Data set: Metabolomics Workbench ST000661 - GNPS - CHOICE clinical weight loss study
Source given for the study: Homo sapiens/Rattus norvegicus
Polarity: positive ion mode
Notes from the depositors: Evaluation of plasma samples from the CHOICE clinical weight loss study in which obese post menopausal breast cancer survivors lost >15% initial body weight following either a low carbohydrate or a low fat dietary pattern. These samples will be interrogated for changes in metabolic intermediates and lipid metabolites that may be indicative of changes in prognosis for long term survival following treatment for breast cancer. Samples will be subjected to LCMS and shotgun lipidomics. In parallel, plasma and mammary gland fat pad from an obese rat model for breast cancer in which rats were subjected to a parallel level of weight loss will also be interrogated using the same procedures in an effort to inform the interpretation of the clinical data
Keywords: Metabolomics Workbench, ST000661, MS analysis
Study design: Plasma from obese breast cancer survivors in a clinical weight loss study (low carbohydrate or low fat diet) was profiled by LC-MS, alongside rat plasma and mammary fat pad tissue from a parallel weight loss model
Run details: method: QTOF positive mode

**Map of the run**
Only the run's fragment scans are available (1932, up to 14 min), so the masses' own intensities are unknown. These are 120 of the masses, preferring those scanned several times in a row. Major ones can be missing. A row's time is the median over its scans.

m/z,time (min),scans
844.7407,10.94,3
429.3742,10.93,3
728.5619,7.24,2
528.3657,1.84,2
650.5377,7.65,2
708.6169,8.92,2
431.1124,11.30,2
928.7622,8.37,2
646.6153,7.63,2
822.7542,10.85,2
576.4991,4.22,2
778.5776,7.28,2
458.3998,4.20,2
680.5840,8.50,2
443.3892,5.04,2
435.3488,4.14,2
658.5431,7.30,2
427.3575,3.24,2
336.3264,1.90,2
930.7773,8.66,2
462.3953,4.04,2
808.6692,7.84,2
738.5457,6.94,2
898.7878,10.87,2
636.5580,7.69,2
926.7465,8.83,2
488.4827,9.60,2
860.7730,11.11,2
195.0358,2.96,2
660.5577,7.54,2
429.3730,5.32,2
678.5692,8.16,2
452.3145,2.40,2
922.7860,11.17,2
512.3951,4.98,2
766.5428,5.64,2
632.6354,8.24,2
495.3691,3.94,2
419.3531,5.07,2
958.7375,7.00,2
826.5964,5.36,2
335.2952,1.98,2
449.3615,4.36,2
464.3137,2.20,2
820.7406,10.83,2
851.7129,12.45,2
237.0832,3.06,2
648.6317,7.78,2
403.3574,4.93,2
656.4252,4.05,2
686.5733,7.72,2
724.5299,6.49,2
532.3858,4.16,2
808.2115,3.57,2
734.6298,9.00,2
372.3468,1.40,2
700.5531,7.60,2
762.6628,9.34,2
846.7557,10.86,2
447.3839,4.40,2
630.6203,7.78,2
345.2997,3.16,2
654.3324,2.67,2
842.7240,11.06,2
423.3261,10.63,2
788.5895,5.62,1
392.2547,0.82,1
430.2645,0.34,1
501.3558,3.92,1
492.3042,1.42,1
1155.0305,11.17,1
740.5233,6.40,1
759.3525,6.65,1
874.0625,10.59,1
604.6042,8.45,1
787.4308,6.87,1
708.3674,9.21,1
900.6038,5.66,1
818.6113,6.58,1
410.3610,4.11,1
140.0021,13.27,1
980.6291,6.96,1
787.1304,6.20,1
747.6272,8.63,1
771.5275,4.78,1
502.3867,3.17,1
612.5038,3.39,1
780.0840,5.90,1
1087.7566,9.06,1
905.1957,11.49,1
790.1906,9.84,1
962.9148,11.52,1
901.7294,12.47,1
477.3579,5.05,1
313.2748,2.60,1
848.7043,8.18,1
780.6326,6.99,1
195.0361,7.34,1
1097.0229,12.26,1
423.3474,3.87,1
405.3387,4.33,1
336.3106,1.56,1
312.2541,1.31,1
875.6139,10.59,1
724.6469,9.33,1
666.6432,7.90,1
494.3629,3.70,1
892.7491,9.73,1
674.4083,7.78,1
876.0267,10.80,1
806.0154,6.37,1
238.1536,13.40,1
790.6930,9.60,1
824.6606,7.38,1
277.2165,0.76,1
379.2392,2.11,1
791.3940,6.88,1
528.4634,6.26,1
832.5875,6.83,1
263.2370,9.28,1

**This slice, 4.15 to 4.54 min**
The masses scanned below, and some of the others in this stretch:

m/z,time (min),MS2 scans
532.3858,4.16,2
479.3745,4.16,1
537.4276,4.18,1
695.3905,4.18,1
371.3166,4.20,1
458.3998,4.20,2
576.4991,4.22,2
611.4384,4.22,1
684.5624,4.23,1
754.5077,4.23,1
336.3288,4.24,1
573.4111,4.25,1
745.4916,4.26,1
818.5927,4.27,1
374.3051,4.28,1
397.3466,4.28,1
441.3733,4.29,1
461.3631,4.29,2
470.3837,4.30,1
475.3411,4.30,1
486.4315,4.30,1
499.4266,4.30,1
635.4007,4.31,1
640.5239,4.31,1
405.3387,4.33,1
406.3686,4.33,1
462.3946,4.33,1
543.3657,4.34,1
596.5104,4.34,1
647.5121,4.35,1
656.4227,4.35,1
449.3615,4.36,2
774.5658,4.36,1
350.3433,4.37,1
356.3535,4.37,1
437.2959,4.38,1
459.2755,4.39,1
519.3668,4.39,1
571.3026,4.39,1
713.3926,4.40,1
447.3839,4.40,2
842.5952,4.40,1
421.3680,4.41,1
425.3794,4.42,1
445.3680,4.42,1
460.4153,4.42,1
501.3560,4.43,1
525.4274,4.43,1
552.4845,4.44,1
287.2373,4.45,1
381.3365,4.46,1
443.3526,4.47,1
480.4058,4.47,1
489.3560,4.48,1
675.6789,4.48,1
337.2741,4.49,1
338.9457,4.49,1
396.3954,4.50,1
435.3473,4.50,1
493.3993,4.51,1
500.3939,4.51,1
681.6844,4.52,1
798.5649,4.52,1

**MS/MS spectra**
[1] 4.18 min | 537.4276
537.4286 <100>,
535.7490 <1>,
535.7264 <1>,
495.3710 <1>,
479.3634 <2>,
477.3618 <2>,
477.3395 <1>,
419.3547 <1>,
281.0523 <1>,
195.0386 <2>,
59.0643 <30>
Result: Tentative composition C31H57N2O5+. This ion alone may not settle the call.

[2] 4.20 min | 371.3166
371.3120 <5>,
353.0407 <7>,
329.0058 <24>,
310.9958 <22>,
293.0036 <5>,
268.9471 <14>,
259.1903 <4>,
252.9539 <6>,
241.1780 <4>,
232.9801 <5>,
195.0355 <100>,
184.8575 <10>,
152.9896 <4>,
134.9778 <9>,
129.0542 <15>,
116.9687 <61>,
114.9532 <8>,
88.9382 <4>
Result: Ion formula C22H43O4+; adduct and structure open. A better scan would help confirm this. Some main peaks are unassigned, so the spectrum may be mixed.

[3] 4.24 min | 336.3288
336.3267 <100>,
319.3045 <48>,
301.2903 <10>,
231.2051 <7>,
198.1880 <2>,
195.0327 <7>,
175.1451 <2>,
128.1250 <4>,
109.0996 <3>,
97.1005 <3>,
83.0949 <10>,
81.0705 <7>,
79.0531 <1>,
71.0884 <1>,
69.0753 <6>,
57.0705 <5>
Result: Small ions: 81.0705 C6H9+, 57.0705 C4H9+. No confident formula. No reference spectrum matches.

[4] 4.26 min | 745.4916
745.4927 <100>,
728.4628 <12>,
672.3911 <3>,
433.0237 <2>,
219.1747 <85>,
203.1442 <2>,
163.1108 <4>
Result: Tentatively CC(C)(C)c1cc(Cn2c(=O)n(Cc3cc(C(C)(C)C)c(O)c(C(C)(C)C)c3)c(=O)n(Cc3cc(C(C)(C)C)c(O)c(C(C)(C)C)c3)c2=O)ccc1O (C44H61N3O6, [M+NH4]+).
Chance of each structure for C44H61N3O6 [M+NH4]+: CC(C)(C)c1cc(Cn2c(=O)n(Cc3cc(C(C)(C)C)c(O)c(C(C)(C)C)c3)c(=O)n(Cc3cc(C(C)(C)C)c(O)c(C(C)(C)C)c3)c2=O)ccc1O: 67%; none of these: 33%
Annotated peaks: m/z 745.4927 C44H65N4O6+ (precursor); m/z 728.4628 C44H62N3O6+; m/z 219.1747 C15H23O+

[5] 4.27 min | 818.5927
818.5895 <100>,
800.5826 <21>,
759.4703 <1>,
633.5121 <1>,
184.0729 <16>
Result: Likely formula C44H84NO10P ([M+H]+, ion C44H85NO10P+). A better scan would help confirm this.
Annotated peaks: m/z 818.5895 C44H85NO10P+ (precursor); m/z 800.5826 C44H83NO9P+; m/z 184.0729 C5H15NO4P+

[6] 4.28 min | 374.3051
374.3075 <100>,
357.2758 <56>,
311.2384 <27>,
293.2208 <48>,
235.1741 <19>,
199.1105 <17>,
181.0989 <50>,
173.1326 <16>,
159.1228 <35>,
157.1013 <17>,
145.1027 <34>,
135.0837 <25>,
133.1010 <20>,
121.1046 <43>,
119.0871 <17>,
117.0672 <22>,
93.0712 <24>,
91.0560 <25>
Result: Tentative composition C24H40NO2+.

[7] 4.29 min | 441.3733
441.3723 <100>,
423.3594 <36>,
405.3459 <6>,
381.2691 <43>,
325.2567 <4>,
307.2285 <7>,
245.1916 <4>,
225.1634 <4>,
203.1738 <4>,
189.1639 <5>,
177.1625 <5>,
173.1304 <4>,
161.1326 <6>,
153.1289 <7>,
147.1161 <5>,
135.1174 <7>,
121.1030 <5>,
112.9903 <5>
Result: Ion formula C30H49O2+; adduct and structure open.

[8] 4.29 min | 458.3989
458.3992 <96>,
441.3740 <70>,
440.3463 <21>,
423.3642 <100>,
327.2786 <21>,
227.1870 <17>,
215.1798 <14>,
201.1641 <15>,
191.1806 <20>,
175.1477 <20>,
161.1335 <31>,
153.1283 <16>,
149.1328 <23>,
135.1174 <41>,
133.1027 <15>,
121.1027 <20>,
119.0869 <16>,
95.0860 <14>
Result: Likely formula C30H48O2 ([M+NH4]+, ion C30H52NO2+).
Annotated peaks: m/z 458.3992 C30H52NO2+ (precursor); m/z 441.3740 C30H49O2+; m/z 423.3642 C30H47O+; m/z 215.1798 C16H23+; m/z 201.1641 C15H21+; m/z 191.1806 C14H23+; m/z 175.1477 C13H19+; m/z 161.1335 C12H17+; m/z 153.1283 C10H17O+; m/z 149.1328 C11H17+; m/z 135.1174 C10H15+; m/z 95.0860 C7H11+

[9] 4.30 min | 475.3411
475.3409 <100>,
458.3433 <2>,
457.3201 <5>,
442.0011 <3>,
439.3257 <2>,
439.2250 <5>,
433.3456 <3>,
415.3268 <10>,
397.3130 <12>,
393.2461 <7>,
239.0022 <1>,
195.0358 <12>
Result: Ion formula C27H48NaO5+; adduct and structure open. This ion alone may not settle the call.

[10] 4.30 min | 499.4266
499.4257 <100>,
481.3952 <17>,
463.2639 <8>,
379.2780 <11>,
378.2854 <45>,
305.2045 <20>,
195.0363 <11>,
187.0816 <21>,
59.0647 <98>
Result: Ion formula C32H55N2O2+; adduct and structure open. This ion alone may not settle the call.

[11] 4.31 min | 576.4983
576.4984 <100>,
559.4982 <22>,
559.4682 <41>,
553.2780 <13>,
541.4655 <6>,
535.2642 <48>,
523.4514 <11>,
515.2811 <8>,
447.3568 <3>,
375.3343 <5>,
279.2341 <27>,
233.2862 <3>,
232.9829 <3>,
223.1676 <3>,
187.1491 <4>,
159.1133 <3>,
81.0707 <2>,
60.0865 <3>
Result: Ion formula C36H66NO4+; adduct and structure open. A better scan would help confirm this.

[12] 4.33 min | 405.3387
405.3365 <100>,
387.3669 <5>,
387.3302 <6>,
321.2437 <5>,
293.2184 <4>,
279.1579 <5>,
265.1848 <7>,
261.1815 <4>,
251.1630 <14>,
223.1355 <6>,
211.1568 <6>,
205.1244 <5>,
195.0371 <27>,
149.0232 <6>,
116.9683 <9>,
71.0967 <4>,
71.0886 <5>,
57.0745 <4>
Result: No confident formula. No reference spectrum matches.

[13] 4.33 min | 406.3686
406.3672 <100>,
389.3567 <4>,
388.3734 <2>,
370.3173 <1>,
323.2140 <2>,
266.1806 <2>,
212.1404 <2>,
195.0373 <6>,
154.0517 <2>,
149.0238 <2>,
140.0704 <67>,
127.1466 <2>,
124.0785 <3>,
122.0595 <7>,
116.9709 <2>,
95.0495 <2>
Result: Tentative formulas, best first: C26H48NO2+ 0.18. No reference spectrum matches.

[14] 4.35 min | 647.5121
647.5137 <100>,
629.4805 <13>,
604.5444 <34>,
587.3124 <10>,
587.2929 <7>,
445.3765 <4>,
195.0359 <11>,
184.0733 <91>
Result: Lipid: SM 30:1;O2 (C35H71N2O6P, [M+H]+). Only the total of carbons and double bonds is known.
Annotated peaks: m/z 647.5137 C35H72N2O6P+ (precursor); m/z 184.0733 C5H15NO4P+

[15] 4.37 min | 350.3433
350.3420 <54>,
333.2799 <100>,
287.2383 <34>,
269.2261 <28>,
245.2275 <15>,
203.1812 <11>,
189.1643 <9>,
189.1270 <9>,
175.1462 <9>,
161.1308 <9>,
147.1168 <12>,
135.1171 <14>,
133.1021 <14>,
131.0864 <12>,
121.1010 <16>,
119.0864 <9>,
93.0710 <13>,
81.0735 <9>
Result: Small ions: 147.1168 C11H15+, 135.1171 C10H15+, 133.1021 C10H13+, 131.0864 C10H11+, 121.1010 C9H13+, 119.0864 C9H11+. No confident formula. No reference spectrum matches.

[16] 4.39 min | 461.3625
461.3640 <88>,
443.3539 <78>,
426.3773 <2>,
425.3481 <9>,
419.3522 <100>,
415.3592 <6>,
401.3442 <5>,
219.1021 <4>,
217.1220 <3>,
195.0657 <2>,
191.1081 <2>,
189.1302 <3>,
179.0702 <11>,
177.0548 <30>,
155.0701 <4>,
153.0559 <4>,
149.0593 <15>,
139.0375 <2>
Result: Ion formula C29H49O4+; adduct and structure open.
Annotated peaks: m/z 461.3640 C29H49O4+ (precursor); m/z 443.3539 C29H47O3+; m/z 419.3522 C27H47O3+; m/z 415.3592 C28H47O2+; m/z 401.3442 C27H45O2+; m/z 179.0702 C10H11O3+; m/z 177.0548 C10H9O3+; m/z 153.0559 C8H9O3+; m/z 149.0593 C9H9O2+

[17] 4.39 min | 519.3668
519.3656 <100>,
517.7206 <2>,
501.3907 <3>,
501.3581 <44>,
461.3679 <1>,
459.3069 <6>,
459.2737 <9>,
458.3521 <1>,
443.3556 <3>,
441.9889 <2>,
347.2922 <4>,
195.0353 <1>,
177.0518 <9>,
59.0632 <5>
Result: Mass differences fit H2O to 501.3581. No confident formula. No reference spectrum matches.

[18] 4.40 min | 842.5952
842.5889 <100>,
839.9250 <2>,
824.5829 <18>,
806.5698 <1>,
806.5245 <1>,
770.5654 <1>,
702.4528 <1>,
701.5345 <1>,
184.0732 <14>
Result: Tentative composition C46H85NO10P+. A better scan would help confirm this.
Chance of each structure for C46H84NO10P [M+H]+: CCCCCCCCC=CCCCCCCCCOCC(COP(=O)([O-])OCC[N+](C)(C)C)OC(=O)CCCC=CCC1C2CC(OO2)C1C=CC(O)CCCCC: 9%; CCCCCCC=CCCCCCCCCC=COC(COC(=O)CCCC=CCC1C(O)CC(O)C1C=CC(O)CCCCC)COP(=O)([O-])OCC[N+](C)(C)C: 5%; CCCCCCCCC=CCCCCCCC=COC(COC(=O)CCCC=CCC1C(O)CC(O)C1C=CC(O)CCCCC)COP(=O)([O-])OCC[N+](C)(C)C: 5%; none of these: 81%
Annotated peaks: m/z 842.5889 C46H85NO10P+ (precursor); m/z 824.5829 C46H83NO9P+; m/z 184.0732 C5H15NO4P+

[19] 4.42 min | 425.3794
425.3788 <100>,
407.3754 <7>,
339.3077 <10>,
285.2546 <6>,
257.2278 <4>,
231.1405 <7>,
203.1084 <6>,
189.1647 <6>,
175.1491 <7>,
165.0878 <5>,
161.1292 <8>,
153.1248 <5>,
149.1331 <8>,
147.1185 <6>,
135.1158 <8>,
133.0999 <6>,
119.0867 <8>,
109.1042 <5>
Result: Ion formula C30H49O+; adduct and structure open.

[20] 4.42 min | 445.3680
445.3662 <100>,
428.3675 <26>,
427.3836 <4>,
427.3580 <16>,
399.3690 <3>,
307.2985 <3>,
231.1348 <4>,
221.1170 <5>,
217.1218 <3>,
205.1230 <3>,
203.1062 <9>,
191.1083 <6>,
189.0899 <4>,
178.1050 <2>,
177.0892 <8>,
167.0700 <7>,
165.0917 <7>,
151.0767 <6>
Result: Ion formula C29H49O3+; adduct and structure open. A better scan would help confirm this.
Annotated peaks: m/z 445.3662 C29H49O3+ (precursor); m/z 428.3675 C29H48O2+•; m/z 427.3580 C29H47O2+; m/z 221.1170 C13H17O3+; m/z 205.1230 C13H17O2+; m/z 203.1062 C13H15O2+; m/z 167.0700 C9H11O3+; m/z 165.0917 C10H13O2+; m/z 151.0767 C9H11O2+

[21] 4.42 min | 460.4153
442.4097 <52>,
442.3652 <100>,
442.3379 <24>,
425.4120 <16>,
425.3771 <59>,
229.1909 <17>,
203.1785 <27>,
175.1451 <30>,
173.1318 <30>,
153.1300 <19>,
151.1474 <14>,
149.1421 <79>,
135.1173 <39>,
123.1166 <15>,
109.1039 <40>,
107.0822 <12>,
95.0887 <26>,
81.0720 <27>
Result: Tentative composition C30H54NO2+.

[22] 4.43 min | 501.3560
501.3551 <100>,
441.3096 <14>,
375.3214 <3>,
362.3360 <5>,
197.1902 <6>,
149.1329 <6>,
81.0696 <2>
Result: Tentative composition C29H50NaO5+. This ion alone may not settle the call.

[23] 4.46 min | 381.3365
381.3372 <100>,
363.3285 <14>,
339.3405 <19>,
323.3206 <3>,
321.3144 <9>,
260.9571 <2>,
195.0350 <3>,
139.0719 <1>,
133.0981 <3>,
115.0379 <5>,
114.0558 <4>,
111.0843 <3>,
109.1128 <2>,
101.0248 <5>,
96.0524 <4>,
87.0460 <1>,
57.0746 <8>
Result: Tentative composition C24H45O3+. A better scan would help confirm this.

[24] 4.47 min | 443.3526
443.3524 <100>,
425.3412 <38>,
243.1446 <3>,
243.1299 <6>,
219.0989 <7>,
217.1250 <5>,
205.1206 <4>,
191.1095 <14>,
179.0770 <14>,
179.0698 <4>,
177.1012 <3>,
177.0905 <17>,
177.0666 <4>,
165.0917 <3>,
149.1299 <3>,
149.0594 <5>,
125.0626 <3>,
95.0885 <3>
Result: Tentative composition C29H47O3+.
Annotated peaks: m/z 443.3524 C29H47O3+ (precursor); m/z 425.3412 C29H45O2+; m/z 177.0905 C11H13O2+; m/z 165.0917 C10H13O2+; m/z 149.0594 C9H9O2+

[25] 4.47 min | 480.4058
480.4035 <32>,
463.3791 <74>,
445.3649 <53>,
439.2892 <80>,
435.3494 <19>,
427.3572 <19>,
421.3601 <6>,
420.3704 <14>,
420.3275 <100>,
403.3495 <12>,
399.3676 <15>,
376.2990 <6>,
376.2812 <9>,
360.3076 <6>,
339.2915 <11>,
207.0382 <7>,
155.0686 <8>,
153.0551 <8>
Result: Likely formula C29H50O4 ([M+NH4]+, ion C29H54NO4+).

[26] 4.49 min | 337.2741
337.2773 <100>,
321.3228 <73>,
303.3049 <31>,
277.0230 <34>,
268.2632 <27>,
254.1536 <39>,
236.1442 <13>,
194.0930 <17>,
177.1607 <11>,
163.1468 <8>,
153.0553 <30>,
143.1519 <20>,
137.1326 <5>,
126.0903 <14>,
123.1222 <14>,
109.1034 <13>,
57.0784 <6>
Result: Small ions: 153.0553 C8H9O3+, 137.1326 C10H17+. No confident formula. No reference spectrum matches.

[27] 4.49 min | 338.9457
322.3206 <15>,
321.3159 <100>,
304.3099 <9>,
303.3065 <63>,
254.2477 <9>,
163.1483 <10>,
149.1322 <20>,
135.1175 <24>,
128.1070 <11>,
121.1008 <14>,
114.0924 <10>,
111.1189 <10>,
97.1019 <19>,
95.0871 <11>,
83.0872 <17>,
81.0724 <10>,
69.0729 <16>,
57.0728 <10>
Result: Small ions: 135.1175 C10H15+, 121.1008 C9H13+, 114.0924 C6H12NO+, 97.1019 C7H13+. No confident formula. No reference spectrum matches.

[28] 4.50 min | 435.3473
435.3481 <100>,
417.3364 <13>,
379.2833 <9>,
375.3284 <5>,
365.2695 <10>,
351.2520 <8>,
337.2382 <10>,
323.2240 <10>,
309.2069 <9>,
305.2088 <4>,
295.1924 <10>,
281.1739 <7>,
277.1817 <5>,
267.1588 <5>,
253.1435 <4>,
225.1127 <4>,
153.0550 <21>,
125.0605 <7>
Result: Tentative composition C27H47O4+. A better scan would help confirm this.
Annotated peaks: m/z 435.3481 C27H47O4+ (precursor); m/z 417.3364 C27H45O3+; m/z 375.3284 C25H43O2+; m/z 365.2695 C22H37O4+; m/z 337.2382 C20H33O4+; m/z 323.2240 C19H31O4+; m/z 309.2069 C18H29O4+; m/z 295.1924 C17H27O4+; m/z 277.1817 C17H25O3+; m/z 267.1588 C15H23O4+; m/z 253.1435 C14H21O4+; m/z 225.1127 C12H17O4+; m/z 153.0550 C8H9O3+; m/z 125.0605 C7H9O2+

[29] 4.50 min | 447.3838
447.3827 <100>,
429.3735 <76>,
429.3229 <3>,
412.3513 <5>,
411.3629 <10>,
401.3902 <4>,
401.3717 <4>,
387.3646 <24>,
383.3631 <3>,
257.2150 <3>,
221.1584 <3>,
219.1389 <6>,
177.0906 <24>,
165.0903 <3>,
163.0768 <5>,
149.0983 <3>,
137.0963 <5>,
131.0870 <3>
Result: Tentative composition C29H51O3+. A better scan would help confirm this.
Chance of each structure for C29H50O3 [M+H]+: Tocopherylquinone, CC1=C(C)C(=O)C(CCC(C)(O)CCCC(C)CCCC(C)CCCC(C)C)=C(C)C1=O: 29%; none of these: 71%
Annotated peaks: m/z 447.3827 C29H51O3+ (precursor); m/z 429.3735 C29H49O2+; m/z 411.3629 C29H47O+; m/z 387.3646 C27H47O+; m/z 219.1389 C14H19O2+; m/z 177.0906 C11H13O2+; m/z 163.0768 C10H11O2+; m/z 137.0963 C9H13O+

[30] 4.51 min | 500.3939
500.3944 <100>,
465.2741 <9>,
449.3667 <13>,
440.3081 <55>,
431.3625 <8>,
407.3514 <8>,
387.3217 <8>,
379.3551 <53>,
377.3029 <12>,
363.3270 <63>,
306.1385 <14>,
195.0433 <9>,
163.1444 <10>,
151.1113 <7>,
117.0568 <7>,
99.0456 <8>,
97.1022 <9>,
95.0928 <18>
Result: Small ions: 163.1444 C7H19N2O2+, 97.1022 C7H13+. No confident formula. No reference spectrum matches.

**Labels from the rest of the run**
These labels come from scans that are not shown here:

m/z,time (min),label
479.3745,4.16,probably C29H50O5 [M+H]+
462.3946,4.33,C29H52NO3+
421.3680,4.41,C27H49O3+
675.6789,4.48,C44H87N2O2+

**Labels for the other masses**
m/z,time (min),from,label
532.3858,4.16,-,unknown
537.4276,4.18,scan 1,tentatively C31H57N2O5+
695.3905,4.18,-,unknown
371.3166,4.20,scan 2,probably C22H43O4+ (the spectrum may be mixed)
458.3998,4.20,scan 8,probably C30H48O2 [M+NH4]+
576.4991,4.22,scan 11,probably C36H66NO4+
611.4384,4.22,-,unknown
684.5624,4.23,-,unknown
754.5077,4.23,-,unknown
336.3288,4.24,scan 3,unknown
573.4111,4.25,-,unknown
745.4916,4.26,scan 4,"tentatively CC(C)(C)c1cc(Cn2c(=O)n(Cc3cc(C(C)(C)C)c(O)c(C(C)(C)C)c3)c(=O)n(Cc3cc(C(C)(C)C)c(O)c(C(C)(C)C)c3)c2=O)ccc1O, C44H61N3O6 [M+NH4]+, usually a lab contaminant"
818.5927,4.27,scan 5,probably C44H84NO10P [M+H]+
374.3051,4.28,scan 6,tentatively C24H40NO2+
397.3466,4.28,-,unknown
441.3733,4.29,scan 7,probably C30H49O2+
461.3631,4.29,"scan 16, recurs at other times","C29H49O4+ (perhaps background, or a peak's tail)"
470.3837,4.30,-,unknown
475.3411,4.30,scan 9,probably C27H48NaO5+
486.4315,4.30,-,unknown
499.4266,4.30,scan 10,probably C32H55N2O2+
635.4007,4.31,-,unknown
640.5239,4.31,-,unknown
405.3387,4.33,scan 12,unknown
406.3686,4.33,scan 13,unknown
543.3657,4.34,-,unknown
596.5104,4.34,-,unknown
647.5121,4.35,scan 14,"SM 30:1;O2, C35H71N2O6P [M+H]+"
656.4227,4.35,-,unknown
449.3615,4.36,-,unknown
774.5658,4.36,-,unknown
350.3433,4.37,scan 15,unknown
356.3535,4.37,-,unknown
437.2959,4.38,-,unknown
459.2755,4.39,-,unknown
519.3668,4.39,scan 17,unknown
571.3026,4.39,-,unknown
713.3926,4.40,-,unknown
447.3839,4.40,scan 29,tentatively C29H51O3+
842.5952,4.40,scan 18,tentatively C46H85NO10P+
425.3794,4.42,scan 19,probably C30H49O+
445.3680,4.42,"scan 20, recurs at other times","probably C29H49O3+ (perhaps background, or a peak's tail)"
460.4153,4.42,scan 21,tentatively C30H54NO2+
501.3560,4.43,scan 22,tentatively C29H50NaO5+
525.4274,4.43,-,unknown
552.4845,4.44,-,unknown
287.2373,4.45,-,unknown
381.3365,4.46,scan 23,tentatively C24H45O3+
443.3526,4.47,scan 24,tentatively C29H47O3+
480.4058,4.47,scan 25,probably C29H50O4 [M+NH4]+
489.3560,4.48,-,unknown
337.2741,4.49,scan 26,unknown
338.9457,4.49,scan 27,unknown
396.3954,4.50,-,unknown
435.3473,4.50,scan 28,tentatively C27H47O4+
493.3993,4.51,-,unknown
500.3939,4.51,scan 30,unknown
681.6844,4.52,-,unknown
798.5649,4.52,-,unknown